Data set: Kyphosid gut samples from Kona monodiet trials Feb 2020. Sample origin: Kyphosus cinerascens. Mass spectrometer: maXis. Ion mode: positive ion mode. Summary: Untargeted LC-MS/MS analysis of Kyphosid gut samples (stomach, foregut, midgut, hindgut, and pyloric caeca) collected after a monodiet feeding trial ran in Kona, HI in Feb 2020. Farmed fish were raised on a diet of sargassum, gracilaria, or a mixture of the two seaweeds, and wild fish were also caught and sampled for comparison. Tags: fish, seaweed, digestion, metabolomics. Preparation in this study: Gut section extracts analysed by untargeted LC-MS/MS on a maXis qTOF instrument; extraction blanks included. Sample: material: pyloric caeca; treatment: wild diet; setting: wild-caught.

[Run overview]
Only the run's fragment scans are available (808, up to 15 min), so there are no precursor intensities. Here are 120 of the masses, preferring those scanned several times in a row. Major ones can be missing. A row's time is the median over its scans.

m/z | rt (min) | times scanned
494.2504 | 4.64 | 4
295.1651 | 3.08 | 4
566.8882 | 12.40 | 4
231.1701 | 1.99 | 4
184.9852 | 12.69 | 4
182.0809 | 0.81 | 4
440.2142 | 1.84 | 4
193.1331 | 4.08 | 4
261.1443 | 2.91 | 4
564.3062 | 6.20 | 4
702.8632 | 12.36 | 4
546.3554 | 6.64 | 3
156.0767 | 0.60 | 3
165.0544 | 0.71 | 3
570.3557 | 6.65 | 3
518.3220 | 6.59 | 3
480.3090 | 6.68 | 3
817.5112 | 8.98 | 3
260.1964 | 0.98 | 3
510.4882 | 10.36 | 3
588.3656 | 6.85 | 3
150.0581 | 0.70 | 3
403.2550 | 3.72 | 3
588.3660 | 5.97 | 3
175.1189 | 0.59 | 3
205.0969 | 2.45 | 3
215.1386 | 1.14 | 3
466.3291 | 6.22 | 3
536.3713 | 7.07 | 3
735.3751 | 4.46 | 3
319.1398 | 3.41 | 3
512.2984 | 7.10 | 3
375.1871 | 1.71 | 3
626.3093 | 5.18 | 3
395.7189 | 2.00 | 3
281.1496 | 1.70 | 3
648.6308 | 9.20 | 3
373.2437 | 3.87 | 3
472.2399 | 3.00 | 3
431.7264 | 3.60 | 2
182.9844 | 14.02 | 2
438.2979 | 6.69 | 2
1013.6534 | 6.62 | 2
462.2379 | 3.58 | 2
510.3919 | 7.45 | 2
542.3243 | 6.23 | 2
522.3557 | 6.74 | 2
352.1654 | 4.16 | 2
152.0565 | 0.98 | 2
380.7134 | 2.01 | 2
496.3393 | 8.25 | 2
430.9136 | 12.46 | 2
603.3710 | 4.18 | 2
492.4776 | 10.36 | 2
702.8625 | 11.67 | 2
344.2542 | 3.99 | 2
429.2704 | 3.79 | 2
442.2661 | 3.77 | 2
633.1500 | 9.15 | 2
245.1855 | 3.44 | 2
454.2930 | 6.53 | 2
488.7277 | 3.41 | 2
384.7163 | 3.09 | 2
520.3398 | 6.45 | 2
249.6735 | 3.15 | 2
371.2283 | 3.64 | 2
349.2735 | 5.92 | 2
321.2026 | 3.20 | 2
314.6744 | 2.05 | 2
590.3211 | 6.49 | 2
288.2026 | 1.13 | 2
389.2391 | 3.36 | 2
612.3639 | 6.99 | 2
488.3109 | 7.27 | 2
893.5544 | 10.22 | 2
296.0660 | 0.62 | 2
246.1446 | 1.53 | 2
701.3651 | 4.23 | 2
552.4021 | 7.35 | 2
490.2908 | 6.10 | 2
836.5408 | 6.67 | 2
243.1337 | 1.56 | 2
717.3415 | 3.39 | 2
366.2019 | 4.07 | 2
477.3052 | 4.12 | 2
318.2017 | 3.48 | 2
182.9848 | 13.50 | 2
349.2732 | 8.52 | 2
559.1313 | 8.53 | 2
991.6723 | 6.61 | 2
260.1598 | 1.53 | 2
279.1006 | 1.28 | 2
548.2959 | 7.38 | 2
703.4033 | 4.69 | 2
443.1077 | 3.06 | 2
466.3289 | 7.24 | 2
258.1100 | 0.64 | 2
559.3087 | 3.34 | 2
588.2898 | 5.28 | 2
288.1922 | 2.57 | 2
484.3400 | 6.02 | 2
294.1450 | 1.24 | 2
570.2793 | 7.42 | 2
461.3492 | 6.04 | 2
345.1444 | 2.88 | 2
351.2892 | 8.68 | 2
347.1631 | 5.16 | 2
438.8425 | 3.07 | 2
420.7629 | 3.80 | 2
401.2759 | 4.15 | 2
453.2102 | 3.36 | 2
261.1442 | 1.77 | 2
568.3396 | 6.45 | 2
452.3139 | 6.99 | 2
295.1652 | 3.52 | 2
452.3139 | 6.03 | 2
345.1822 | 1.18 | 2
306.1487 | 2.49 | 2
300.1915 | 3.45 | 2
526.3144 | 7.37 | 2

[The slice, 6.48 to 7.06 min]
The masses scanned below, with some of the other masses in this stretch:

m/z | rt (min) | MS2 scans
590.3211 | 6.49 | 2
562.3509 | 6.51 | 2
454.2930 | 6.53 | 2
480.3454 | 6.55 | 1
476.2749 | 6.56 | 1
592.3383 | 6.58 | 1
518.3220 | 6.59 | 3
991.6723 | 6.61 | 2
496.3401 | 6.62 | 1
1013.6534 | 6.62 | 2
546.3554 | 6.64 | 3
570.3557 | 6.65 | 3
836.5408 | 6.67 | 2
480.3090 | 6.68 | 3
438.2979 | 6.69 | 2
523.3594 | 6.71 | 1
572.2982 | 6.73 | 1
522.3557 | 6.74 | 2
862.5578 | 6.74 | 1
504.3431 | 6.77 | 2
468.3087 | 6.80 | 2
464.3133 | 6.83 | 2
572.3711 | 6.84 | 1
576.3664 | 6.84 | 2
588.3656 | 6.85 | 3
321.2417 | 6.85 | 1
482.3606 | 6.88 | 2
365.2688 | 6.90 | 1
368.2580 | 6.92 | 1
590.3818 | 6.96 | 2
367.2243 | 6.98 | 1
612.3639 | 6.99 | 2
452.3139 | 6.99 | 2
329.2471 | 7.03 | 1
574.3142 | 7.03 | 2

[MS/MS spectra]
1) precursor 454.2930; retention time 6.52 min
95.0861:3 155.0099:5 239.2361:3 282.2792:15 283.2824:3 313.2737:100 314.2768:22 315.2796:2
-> Lipid: LPE 16:0 (C21H44NO7P, [M+H]+).
Fragment ions:
- 155.0099 C3H8O5P+
- 282.2792 C18H36NO+ (C3H9O6P lost)
- 313.2737 C19H37O3+ (C2H8NO4P lost)

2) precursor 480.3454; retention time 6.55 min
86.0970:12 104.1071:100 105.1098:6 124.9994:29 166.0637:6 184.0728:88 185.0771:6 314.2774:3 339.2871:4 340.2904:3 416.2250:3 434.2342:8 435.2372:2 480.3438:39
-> Likely formula C24H50NO6P ([M+H]+, ion C24H51NO6P+). Estimated probability 0.97.
Fragment ions:
- 86.0970 C5H12N+
- 104.1071 C5H14NO+
- 124.9994 C2H6O4P+
- 166.0637 C5H13NO3P+
- 184.0728 C5H15NO4P+
- 480.3438 precursor

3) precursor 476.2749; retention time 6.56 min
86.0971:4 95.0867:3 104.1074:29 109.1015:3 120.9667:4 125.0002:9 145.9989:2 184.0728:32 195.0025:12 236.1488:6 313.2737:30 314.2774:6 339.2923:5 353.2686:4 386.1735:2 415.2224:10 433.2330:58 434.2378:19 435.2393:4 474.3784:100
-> Appears at about the same time as scan 1, and the two masses fit one molecule, C21H44NO7P, as [M+H]+ there and [M+Na]+ here. So this ion is probably C21H44NNaO7P+.
Fragment ions:
- 86.0971 C5H12N+
- 104.1074 C5H14NO+
- 195.0025 C3H9NaO6P+
- 313.2737 C19H37O3+ (C2H7NNaO4P lost)
- 415.2224 C19H37NaO6P+ (C2H7NO lost)
- 433.2330 C19H39NaO7P+ (C2H5N lost)

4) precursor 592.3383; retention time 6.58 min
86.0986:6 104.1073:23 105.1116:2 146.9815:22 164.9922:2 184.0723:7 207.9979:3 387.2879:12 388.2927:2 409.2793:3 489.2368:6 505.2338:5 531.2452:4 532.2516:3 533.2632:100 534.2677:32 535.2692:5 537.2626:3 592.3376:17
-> Tentatively the lipid LPC 22:5 (C30H52NO7P, [M+Na]+). Estimated probability 0.55.
Fragment ions:
- 104.1073 C5H14NO+
- 146.9815 C2H5NaO4P+
- 387.2879 C23H40NaO3+
- 489.2368 C25H39NaO6P+ (C5H13NO lost)
- 505.2338 C25H39NaO7P+ (C5H13N lost)
- 533.2632 C27H43NaO7P+ (C3H9N lost)
- 592.3376 precursor

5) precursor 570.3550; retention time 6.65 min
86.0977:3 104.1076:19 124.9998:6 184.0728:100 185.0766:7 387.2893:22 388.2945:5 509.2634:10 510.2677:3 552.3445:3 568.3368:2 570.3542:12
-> Comes out with scan 4, and the two masses fit one molecule, C30H52NO7P, as [M+Na]+ there and [M+H]+ here. Fragments are those of a lysophosphatidylcholine. Mass fits LPC 22:5, C30H52NO7P, as [M+H]+. The chain is known only by its carbons and double bonds.
Fragment ions:
- 104.1076 C5H14NO+
- 124.9998 C2H6O4P+
- 184.0728 C5H15NO4P+
- 387.2893 C25H39O3+ (C5H14NO4P lost)
- 570.3542 precursor

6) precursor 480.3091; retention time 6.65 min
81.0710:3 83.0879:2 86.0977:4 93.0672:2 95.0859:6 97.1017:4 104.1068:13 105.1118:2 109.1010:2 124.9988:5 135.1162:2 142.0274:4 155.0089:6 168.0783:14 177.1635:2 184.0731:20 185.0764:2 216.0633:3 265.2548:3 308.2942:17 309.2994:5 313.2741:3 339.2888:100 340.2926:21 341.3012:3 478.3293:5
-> Composition C23H47NO7P+; not identified further. This scan alone may not settle the call. Estimated probability 0.96.
Fragment ions:
- 95.0859 C7H11+
- 97.1017 C7H13+
- 104.1068 C5H14NO+
- 168.0783 C5H15NO3P+
- 184.0731 C5H15NO4P+
- 308.2942 C20H38NO+ (C3H9O6P lost)
- 339.2888 C21H39O3+ (C2H8NO4P lost)

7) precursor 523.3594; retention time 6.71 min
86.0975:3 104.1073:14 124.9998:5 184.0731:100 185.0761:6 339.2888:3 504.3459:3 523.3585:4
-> Composition C26H53NO7P+; not identified further. The selected precursor is its M+1 isotope peak. Estimated probability 0.93.

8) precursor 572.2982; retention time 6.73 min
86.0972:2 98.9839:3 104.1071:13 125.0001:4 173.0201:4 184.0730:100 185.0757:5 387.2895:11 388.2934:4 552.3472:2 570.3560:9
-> Likely formula C28H46NO9P ([M+H]+, ion C28H47NO9P+). Estimated probability 0.90.
Fragment ions:
- 104.1071 C5H14NO+
- 184.0730 C5H15NO4P+
- 387.2895 C25H39O3+ (C3H8NO6P lost)

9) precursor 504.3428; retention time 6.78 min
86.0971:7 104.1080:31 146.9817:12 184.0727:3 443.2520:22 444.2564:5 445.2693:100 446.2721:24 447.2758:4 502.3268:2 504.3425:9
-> Tentatively the lipid LPC O-16:0 (C24H52NO6P, [M+Na]+). Estimated probability 0.62.
Fragment ions:
- 86.0971 C5H12N+
- 104.1080 C5H14NO+
- 146.9817 C2H5NaO4P+
- 445.2693 C21H43NaO6P+ (C3H9N lost)
- 504.3425 precursor

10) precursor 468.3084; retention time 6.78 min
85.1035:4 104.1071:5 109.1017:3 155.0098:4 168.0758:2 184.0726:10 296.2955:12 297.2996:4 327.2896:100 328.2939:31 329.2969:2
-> Composition C22H47NO7P+; not identified further. Estimated probability 1.00. Class: Glycerophospholipids.
Fragment ions:
- 104.1071 C5H14NO+
- 155.0098 C3H8O5P+
- 296.2955 C19H38NO+ (C3H9O6P lost)
- 327.2896 C20H39O3+ (C2H8NO4P lost)

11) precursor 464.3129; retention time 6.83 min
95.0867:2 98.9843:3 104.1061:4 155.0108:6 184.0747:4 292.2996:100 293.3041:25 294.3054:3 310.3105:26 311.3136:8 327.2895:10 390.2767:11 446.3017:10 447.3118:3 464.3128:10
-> C23H46NO6P, seen as [M+H]+: LPE O-18:2.
Fragment ions:
- 155.0108 C3H8O5P+
- 292.2996 C20H38N+ (C3H9O6P lost)
- 310.3105 C20H40NO+ (C3H7O5P lost)
- 390.2767 C20H41NO4P+ (C3H6O2 lost)
- 464.3128 precursor

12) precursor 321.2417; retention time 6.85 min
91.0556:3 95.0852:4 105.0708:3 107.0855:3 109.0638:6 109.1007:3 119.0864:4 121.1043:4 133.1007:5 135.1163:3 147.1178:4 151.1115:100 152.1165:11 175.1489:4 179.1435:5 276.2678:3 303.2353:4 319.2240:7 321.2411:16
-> [M+H]+ of C20H32O3; a weak lead is 11-(3,4-dimethyl-5-propylfuran-2-yl)undec-10-enoic acid, CCCc1oc(C=CCCCCCCCCC(=O)O)c(C)c1C or something close to it. Estimated probability 0.58.
Fragment ions:
- 95.0852 C7H11+
- 133.1007 C10H13+ (C10H20O3 lost)
- 147.1178 C11H15+ (C9H18O3 lost)
- 151.1115 C10H15O+ (C10H18O2 lost)
- 175.1489 C13H19+ (C7H14O3 lost)
- 179.1435 C12H19O+ (C8H14O2 lost)
- 321.2411 precursor

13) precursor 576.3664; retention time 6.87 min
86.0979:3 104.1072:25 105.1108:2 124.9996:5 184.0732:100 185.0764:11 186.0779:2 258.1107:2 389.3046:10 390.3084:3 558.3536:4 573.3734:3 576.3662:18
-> Likely formula C29H54NO8P ([M+H]+, ion C29H55NO8P+). Estimated probability 0.86.
Fragment ions:
- 104.1072 C5H14NO+
- 124.9996 C2H6O4P+
- 184.0732 C5H15NO4P+
- 389.3046 C25H41O3+
- 576.3662 precursor
Chance of each structure for C29H54NO8P [M+H]+:
- CCCCCc1cc(C)c(CCCCCCCCCCC(=O)OC(CO)COP(=O)([O-])OCC[N+](C)(C)C)o1 (in silico), p=6%
- CCCCCc1cc(C)c(CCCCCCCCCCC(=O)OCC(O)COP(=O)([O-])OCC[N+](C)(C)C)o1 (in silico), p=5%
- not listed, p=89%

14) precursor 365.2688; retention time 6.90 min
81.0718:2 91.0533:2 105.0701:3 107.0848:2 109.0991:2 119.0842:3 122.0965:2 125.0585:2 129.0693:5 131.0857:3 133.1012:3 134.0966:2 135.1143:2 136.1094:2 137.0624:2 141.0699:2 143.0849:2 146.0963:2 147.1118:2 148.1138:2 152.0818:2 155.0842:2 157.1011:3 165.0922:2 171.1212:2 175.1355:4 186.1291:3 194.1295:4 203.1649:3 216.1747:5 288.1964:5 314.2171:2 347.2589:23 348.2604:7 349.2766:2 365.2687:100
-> Composition C22H37O4+; not identified further. Estimated probability 0.96.
Fragment ions:
- 105.0701 C8H9+
- 107.0848 C8H11+
- 129.0693 C10H9+
- 131.0857 C10H11+
- 133.1012 C10H13+
- 141.0699 C11H9+
- 143.0849 C11H11+
- 157.1011 C12H13+
- 194.1295 C12H18O2+•
- 203.1649 C11H23O3+ (C11H14O lost)
- 347.2589 C22H35O3+ (H2O lost)
- 365.2687 precursor

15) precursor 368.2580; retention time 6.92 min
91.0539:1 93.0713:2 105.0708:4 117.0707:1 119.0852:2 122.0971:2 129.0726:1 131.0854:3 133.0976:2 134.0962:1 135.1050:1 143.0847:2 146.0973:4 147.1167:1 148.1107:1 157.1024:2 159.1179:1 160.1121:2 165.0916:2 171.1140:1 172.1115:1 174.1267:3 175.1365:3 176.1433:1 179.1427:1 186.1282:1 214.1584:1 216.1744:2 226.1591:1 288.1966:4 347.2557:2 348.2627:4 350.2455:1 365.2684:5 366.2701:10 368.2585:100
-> Tentative composition C24H34NO2+. Estimated probability 0.68.
Fragment ions:
- 91.0539 C7H7+
- 105.0708 C8H9+
- 117.0707 C9H9+
- 119.0852 C9H11+
- 122.0971 C8H12N+
- 131.0854 C10H11+
- 134.0962 C9H12N+
- 135.1050 C9H13N+•
- 146.0973 C10H12N+
- 147.1167 C11H15+
- 157.1024 C12H13+
- 159.1179 C12H15+
- 160.1121 C11H14N+
- 165.0916 C10H13O2+
- 172.1115 C12H14N+ (C12H20O2 lost)
- 175.1365 C12H17N+•
- 176.1433 C12H18N+ (C12H16O2 lost)
- 179.1427 C12H19O+ (C12H15NO lost)
- 186.1282 C13H16N+ (C11H18O2 lost)
- 214.1584 C15H20N+ (C9H14O2 lost)
- 216.1744 C15H22N+ (C9H12O2 lost)
- 226.1591 C16H20N+ (C8H14O2 lost)
- 288.1966 C18H26NO2+ (C6H8 lost)
- 368.2585 precursor
Chance of each structure for C24H33NO2 [M+H]+:
- CCC1C=C2CC(O)CCC2(C)C2CCC3(C)C(c4cocn4)=CCC3C12, p=15%
- CCC1C=C2CC(O)CCC2(C)C2CCC3(C)C(c4cnco4)=CCC3C12, p=11%
- CC1=C(c2cnco2)C2(C)CCC3C(C(C)C=C4CC(O)CCC43C)C2C1, p=6%
- not listed, p=68%

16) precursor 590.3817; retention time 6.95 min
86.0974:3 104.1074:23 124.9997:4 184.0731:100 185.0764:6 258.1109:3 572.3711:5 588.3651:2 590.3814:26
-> Likely formula C30H56NO8P ([M+H]+, ion C30H57NO8P+). Estimated probability 0.98.
Fragment ions:
- 104.1074 C5H14NO+
- 184.0731 C5H15NO4P+
- 572.3711 C30H55NO7P+ (H2O lost)
- 590.3814 precursor
Chance of each structure for C30H56NO8P [M+H]+:
- CCCCCc1oc(CCCCCCCCCCC(=O)OCC(O)COP(=O)([O-])OCC[N+](C)(C)C)c(C)c1C (in silico), p=13%
- CCCCCc1oc(CCCCCCCCCCC(=O)OC(CO)COP(=O)([O-])OCC[N+](C)(C)C)c(C)c1C (in silico), p=7%
- not listed, p=80%

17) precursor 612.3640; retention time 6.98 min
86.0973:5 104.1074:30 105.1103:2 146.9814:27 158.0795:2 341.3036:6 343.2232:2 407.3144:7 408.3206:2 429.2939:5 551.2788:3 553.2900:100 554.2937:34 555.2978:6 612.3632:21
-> Appears at about the same time as scan 16, and together they fit one molecule, C30H56NO8P, as [M+H]+ there and [M+Na]+ here. Lipid PC 22:2 (C30H56NO8P, [M+Na]+); chains and positions are not fixed. Estimated probability 0.95.
Fragment ions:
- 86.0973 C5H12N+
- 104.1074 C5H14NO+
- 146.9814 C2H5NaO4P+
- 407.3144 C23H44NaO4+
- 553.2900 C27H47NaO8P+ (C3H9N lost)
- 612.3632 precursor

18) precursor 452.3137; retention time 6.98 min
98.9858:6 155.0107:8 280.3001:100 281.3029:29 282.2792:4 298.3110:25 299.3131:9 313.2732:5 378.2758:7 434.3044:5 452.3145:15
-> Tentatively the lipid LPE O-17:1 (C22H46NO6P, [M+H]+). Estimated probability 0.63.
Fragment ions:
- 155.0107 C3H8O5P+
- 280.3001 C19H38N+ (C3H9O6P lost)
- 298.3110 C19H40NO+ (C3H7O5P lost)
- 313.2732 C19H37O3+ (C3H10NO3P lost)
- 378.2758 C19H41NO4P+ (C3H6O2 lost)
- 434.3044 C22H45NO5P+ (H2O lost)
- 452.3145 precursor

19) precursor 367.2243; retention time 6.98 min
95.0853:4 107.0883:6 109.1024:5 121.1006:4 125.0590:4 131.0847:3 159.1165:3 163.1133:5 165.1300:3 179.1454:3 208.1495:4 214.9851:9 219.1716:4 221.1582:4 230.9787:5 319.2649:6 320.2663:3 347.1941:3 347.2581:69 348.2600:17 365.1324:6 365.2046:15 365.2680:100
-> Tentative composition C22H32NaO3+. This scan alone may not settle the call. Some main peaks are unassigned, so the spectrum may be mixed.

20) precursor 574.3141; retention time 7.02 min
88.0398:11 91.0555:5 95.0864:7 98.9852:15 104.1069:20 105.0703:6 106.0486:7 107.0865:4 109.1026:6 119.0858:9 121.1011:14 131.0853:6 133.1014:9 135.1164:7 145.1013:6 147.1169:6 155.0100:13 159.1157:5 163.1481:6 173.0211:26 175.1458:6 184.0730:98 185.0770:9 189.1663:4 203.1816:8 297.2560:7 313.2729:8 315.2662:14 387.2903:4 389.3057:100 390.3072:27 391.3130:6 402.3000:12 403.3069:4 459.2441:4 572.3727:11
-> Tentatively the lipid LPS 22:4 (C28H48NO9P, [M+H]+). Estimated probability 0.60.
Fragment ions:
- 88.0398 C3H6NO2+
- 95.0864 C7H11+
- 98.9852 H4O4P+
- 104.1069 C5H14NO+
- 105.0703 C8H9+
- 107.0865 C8H11+
- 119.0858 C9H11+
- 121.1011 C9H13+
- 131.0853 C10H11+
- 133.1014 C10H13+
- 135.1164 C10H15+
- 145.1013 C11H13+
- 147.1169 C11H15+
- 155.0100 C3H8O5P+
- 163.1481 C12H19+
- 173.0211 C3H10O6P+
- 184.0730 C5H15NO4P+
- 313.2729 C19H37O3+
- 387.2903 C25H39O3+ (C3H10NO6P lost)
- 389.3057 C25H41O3+ (C3H8NO6P lost)
- 402.3000 C25H40NO3+ (C3H9O6P lost)
- 403.3069 C22H43O6+ (C6H6NO3P lost)

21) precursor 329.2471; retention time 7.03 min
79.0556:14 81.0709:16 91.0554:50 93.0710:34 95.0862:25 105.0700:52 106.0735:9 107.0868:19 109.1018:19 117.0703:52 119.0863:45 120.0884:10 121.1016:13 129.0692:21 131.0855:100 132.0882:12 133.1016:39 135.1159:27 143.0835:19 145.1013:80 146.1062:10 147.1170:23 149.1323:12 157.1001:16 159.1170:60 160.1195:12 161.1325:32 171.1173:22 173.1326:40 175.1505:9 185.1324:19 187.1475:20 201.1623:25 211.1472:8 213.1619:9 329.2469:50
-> Likely the lipid FA 22:5;O (C22H34O3, [M+H-H2O]+). Estimated probability 0.82.
Fragment ions:
- 81.0709 C6H9+
- 95.0862 C7H11+
- 105.0700 C8H9+
- 109.1018 C8H13+
- 117.0703 C9H9+
- 119.0863 C9H11+
- 121.1016 C9H13+
- 129.0692 C10H9+
- 131.0855 C10H11+ (C12H22O2 lost)
- 133.1016 C10H13+ (C12H20O2 lost)
- 145.1013 C11H13+ (C11H20O2 lost)
- 147.1170 C11H15+ (C11H18O2 lost)
- 149.1323 C11H17+ (C11H16O2 lost)
- 159.1170 C12H15+ (C10H18O2 lost)
- 161.1325 C12H17+ (C10H16O2 lost)
- 171.1173 C13H15+ (C9H18O2 lost)
- 173.1326 C13H17+ (C9H16O2 lost)
- 185.1324 C14H17+ (C8H16O2 lost)
- 187.1475 C14H19+ (C8H14O2 lost)
- 329.2469 precursor

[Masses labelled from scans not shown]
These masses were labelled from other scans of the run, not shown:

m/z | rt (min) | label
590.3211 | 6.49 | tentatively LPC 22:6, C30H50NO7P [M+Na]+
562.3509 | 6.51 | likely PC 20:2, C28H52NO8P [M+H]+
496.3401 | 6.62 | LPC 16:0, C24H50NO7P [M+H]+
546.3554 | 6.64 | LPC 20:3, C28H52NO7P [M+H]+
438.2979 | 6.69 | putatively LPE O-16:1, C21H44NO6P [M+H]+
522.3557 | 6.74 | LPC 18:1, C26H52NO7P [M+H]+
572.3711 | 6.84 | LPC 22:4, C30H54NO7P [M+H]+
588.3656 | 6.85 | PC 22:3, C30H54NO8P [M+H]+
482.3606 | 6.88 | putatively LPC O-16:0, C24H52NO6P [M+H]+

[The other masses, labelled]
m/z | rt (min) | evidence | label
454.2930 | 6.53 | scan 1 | LPE 16:0, C21H44NO7P [M+H]+
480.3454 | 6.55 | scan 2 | probably C24H50NO6P [M+H]+
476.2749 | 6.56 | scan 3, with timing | probably [M+Na]+ of the molecule that gives 454.2930 (LPE 16:0)
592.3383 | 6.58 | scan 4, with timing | probably [M+Na]+ of the molecule that gives 570.3557 (LPC 22:5)
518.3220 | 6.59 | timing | probably [M+Na]+ of the molecule that gives 496.3401 (LPC 16:0)
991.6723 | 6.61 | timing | probably [2M+H]+ of the molecule that gives 496.3401 (LPC 16:0)
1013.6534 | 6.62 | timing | probably [2M+Na]+ of the molecule that gives 496.3401 (LPC 16:0)
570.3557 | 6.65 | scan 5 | LPC 22:5, C30H52NO7P [M+H]+
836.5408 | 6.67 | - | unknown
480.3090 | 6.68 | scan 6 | probably C23H47NO7P+
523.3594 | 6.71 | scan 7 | perhaps an isotope peak of C26H53NO7P+
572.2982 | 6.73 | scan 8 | probably C28H46NO9P [M+H]+
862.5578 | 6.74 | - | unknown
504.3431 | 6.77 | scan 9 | tentatively LPC O-16:0, C24H52NO6P [M+Na]+
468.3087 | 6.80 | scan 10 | C22H47NO7P+
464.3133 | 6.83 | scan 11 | putatively LPE O-18:2, C23H46NO6P [M+H]+
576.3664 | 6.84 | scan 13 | probably C29H54NO8P [M+H]+
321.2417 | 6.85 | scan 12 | tentatively 11-(3,4-dimethyl-5-propylfuran-2-yl)undec-10-enoic acid or an isomer, C20H32O3 [M+H]+
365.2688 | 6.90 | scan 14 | C22H37O4+
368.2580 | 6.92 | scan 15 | tentatively C24H34NO2+
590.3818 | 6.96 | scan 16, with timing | probably [M+H]+ of the molecule that gives 612.3639 (PC 22:2)
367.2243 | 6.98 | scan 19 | tentatively C22H32NaO3+ (the spectrum may be mixed)
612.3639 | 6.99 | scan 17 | PC 22:2, C30H56NO8P [M+Na]+
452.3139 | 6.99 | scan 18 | tentatively LPE O-17:1, C22H46NO6P [M+H]+
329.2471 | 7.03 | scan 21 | likely FA 22:5;O, C22H34O3 [M+H-H2O]+
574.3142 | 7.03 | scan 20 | tentatively LPS 22:4, C28H48NO9P [M+H]+

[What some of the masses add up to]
- At 6.53 min, 2 masses probably come from one molecule, LPE 16:0 (C21H44NO7P): 454.2930 [M+H]+ and 476.2749 [M+Na]+.
- At 6.62 min, 4 masses probably come from one molecule, LPC 16:0 (C24H50NO7P): 496.3401 [M+H]+, 518.3220 [M+Na]+, 991.6723 [2M+H]+ and 1013.6534 [2M+Na]+.
- At 6.65 min, 2 masses probably come from one molecule, LPC 22:5 (C30H52NO7P): 570.3557 [M+H]+ and 592.3383 [M+Na]+.
- At 6.99 min, 2 masses probably come from one molecule, PC 22:2 (C30H56NO8P): 612.3639 [M+Na]+ and 590.3818 [M+H]+.